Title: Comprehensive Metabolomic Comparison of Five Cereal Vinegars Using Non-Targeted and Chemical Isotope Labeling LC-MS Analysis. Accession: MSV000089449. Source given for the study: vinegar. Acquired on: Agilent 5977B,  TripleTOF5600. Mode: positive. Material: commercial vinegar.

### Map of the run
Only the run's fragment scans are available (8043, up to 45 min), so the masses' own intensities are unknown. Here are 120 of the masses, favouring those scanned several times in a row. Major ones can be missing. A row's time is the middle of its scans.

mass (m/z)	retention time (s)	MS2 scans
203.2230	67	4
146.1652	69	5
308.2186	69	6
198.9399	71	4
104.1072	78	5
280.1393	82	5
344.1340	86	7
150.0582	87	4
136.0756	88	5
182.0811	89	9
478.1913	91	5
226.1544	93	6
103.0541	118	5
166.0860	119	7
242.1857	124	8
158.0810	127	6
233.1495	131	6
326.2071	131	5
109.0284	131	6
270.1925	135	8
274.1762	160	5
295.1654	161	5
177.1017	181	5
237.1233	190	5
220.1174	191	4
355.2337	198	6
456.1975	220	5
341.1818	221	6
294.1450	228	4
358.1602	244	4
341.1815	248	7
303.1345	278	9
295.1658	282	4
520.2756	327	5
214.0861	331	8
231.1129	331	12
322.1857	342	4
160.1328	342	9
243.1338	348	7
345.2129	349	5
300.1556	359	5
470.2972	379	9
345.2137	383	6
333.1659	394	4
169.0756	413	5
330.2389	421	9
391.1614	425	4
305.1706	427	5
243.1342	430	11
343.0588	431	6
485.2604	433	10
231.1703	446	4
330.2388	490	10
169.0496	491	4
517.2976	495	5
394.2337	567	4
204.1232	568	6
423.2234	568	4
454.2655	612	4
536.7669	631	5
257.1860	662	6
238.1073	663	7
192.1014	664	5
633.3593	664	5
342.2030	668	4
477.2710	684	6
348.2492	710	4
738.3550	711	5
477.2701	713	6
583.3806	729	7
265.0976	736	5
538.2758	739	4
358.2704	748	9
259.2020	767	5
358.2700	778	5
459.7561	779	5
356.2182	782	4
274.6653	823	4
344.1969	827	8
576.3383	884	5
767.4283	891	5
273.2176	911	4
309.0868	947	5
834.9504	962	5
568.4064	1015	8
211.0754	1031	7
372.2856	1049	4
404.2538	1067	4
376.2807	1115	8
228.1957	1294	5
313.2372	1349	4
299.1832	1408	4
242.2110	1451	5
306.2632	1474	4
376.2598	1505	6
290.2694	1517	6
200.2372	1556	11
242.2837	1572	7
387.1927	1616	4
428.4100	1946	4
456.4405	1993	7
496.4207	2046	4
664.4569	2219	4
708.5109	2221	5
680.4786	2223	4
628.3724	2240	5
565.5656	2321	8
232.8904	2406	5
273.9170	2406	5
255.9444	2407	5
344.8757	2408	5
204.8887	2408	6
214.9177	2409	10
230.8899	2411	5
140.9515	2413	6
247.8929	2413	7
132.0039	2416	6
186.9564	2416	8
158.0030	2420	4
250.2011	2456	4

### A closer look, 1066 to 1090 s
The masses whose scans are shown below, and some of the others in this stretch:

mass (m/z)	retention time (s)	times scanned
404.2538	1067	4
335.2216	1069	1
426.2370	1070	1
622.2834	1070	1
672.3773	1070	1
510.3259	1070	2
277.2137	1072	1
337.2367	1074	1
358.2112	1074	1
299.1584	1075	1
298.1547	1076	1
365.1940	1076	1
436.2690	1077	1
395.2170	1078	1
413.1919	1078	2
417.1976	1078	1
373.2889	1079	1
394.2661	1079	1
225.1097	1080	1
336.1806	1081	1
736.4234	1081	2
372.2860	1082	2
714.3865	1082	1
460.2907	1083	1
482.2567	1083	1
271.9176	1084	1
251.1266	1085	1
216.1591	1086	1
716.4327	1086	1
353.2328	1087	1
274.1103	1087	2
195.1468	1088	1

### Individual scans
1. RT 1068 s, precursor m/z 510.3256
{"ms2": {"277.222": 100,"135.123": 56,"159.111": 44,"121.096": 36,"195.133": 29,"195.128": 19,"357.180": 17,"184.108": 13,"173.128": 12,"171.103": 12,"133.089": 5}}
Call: Tentative composition C24H48NO10+. A better scan would help confirm this. Much of the strong signal is not assigned to this ion.

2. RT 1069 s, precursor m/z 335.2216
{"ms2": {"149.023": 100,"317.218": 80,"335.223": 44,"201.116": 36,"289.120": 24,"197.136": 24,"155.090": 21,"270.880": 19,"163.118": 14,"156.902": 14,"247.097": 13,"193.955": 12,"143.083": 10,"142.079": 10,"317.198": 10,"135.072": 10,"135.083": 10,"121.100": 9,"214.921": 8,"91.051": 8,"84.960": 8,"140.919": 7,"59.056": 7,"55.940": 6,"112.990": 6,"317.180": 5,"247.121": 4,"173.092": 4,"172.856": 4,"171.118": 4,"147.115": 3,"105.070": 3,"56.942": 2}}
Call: C20H31O4+; most likely C20H30O4 as [M+H]+. No structure assigned. Much of the strong signal is not assigned to this ion.

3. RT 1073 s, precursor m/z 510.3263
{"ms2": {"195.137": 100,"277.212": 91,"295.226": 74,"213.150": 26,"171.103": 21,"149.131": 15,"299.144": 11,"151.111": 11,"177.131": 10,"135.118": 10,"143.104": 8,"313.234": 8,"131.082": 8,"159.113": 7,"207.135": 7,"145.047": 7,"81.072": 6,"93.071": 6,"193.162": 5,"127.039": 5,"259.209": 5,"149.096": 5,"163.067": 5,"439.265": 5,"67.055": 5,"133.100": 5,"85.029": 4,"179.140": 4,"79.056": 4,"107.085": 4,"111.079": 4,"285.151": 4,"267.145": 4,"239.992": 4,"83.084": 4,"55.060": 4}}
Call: Ion formula C24H48NO10+; adduct and structure open. A better scan would help confirm this. Much of the strong signal is not assigned to this ion.

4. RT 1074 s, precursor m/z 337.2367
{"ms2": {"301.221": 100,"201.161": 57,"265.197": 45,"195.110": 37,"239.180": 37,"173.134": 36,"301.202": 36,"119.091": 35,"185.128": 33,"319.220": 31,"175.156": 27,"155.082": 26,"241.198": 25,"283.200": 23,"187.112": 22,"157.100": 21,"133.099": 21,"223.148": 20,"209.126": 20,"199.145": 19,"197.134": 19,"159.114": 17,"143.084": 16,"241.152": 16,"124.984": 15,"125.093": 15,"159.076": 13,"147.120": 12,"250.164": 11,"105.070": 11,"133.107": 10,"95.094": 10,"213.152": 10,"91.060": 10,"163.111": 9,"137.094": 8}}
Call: Ion formula C20H33O4+; adduct and structure open. Much of the strong signal is not assigned to this ion.

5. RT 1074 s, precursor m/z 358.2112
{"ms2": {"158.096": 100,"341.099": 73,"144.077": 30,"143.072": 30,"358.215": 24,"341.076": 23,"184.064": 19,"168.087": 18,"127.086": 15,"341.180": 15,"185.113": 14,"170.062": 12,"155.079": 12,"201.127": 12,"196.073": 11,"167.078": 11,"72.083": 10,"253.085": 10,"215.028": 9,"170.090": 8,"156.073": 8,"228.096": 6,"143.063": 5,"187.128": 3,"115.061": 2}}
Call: C20H28N3O3+; most likely C20H27N3O3 as [M+H]+. No structure assigned.

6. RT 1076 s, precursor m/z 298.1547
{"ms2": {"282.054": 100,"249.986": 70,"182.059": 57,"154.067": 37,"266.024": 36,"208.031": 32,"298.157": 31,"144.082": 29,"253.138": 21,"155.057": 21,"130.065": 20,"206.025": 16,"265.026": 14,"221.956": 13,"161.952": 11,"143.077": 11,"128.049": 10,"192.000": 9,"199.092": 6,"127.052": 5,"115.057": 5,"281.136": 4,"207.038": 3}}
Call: Ion formula C17H20N3O2+; adduct and structure open. A better scan would help confirm this. Much of the strong signal is not assigned to this ion.

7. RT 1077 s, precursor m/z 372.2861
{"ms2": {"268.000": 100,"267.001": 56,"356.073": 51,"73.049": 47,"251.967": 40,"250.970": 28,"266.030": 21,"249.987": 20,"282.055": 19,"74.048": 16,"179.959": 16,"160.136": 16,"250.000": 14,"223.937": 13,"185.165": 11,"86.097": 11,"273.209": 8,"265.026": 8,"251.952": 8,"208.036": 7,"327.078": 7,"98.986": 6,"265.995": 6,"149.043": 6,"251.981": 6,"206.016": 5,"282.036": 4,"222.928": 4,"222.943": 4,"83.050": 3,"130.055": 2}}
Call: Tentative composition C19H38N3O4+. Much of the strong signal is not assigned to this ion.

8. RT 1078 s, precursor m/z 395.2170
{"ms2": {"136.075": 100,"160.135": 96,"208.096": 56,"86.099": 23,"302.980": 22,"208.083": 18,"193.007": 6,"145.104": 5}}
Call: Tentative composition C20H31N2O6+.

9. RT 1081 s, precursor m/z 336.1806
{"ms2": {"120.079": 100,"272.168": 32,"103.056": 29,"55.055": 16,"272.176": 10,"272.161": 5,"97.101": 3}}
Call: Ion formula C18H26NO5+; adduct and structure open. Confidence 0.99. Class: Carboxylic acids and derivatives.
Annotated peaks: 55.055 C4H7+

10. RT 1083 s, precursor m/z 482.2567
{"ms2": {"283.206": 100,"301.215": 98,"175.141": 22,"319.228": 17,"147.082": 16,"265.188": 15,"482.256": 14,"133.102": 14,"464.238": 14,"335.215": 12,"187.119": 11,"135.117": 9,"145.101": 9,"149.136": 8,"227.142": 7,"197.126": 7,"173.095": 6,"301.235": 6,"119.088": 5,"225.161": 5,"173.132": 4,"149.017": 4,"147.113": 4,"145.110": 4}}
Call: Small ions: 145.101 C11H13+, 135.117 C10H15+, 133.102 C10H13+. No formula scored well. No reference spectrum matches.

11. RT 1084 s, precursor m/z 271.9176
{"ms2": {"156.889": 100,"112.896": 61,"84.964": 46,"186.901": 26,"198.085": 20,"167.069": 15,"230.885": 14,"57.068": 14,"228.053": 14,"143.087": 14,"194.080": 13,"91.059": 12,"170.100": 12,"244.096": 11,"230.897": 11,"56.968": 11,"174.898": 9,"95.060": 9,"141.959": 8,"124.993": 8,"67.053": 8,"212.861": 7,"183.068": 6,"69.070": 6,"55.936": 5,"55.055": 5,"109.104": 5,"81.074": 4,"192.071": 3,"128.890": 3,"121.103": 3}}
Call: Small ions: 69.070 C5H9+. No formula scored well. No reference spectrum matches.

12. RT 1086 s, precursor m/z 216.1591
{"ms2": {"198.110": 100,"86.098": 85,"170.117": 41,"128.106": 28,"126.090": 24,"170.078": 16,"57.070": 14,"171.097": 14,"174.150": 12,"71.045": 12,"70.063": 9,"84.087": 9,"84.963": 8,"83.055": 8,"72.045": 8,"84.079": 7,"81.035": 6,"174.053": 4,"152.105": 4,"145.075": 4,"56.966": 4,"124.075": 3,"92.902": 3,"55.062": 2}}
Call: Tentative composition C11H22NO3+. A better scan would help confirm this.

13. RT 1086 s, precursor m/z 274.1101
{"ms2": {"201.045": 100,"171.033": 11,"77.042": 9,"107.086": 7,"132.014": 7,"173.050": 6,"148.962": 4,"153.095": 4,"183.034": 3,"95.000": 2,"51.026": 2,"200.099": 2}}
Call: Small ions: 107.086 C8H11+. Formula candidates: C12H20NO4S+ 0.23. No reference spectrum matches.

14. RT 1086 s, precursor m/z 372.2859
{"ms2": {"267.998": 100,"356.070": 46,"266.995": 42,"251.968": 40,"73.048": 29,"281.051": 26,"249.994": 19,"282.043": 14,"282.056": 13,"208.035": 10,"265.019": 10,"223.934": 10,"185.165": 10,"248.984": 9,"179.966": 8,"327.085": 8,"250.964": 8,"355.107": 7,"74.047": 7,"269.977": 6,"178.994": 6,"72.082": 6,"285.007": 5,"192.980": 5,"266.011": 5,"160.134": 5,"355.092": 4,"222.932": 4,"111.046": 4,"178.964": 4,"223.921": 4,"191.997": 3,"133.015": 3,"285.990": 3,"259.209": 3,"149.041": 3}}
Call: Tentative composition C19H38N3O4+. Much of the strong signal is not assigned to this ion.

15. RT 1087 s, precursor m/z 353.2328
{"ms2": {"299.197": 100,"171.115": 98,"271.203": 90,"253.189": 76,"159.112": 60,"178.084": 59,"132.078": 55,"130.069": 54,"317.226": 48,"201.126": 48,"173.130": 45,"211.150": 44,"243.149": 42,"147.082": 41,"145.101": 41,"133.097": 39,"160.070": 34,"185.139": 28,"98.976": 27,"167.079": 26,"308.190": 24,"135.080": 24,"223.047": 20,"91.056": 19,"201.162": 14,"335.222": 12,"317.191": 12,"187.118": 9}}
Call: Small ions: 145.101 C11H13+, 133.097 C5H13N2O2+. No formula scored well. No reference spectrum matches.

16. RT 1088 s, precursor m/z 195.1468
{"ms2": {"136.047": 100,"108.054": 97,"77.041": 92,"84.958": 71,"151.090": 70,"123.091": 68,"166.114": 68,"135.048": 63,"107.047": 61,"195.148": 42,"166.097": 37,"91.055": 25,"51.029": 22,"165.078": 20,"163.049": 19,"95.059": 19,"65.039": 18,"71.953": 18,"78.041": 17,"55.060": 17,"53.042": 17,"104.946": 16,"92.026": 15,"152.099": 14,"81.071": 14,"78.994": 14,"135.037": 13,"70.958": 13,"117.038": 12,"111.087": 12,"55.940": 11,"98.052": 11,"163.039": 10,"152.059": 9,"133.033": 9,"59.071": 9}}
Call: Small ions: 123.091 C7H11N2+. No formula scored well. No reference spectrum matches.

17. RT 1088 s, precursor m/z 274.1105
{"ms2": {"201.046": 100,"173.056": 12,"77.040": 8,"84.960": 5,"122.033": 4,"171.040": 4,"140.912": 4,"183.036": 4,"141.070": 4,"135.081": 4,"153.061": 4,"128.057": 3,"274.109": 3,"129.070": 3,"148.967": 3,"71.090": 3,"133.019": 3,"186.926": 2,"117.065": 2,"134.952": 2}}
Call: Small ions: 77.040 C6H5+. Formula candidates: C12H20NO4S+ 0.23. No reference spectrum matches.

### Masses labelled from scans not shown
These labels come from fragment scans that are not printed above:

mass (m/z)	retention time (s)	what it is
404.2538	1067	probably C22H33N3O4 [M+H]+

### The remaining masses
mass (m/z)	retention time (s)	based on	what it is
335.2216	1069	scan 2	probably C20H30O4 [M+H]+ (the spectrum may be mixed)
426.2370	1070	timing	probably [M+Na]+ of the molecule that gives 404.2538 (C22H33N3O4)
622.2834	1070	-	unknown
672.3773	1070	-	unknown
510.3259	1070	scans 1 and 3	tentatively C24H48NO10+ (the spectrum may be mixed)
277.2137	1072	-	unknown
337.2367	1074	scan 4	probably C20H33O4+ (the spectrum may be mixed)
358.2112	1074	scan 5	probably C20H27N3O3 [M+H]+
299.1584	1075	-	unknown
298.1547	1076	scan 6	probably C17H20N3O2+ (the spectrum may be mixed)
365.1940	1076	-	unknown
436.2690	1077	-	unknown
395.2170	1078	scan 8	tentatively C20H31N2O6+
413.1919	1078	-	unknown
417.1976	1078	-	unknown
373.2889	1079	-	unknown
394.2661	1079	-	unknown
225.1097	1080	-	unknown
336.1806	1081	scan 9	C18H26NO5+
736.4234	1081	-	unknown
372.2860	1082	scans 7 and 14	tentatively C19H38N3O4+ (the spectrum may be mixed)
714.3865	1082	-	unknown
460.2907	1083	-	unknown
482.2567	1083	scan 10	unknown
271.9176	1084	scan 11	unknown
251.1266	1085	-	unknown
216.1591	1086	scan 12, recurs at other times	tentatively C11H22NO3+ (perhaps background, or a peak's tail)
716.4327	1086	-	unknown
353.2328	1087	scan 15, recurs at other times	unknown (perhaps background, or a peak's tail)
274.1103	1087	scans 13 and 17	unknown
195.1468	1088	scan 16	unknown

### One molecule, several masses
- At 1067 s, 2 masses probably come from one molecule, C22H33N3O4: 404.2538 [M+H]+ and 426.2370 [M+Na]+.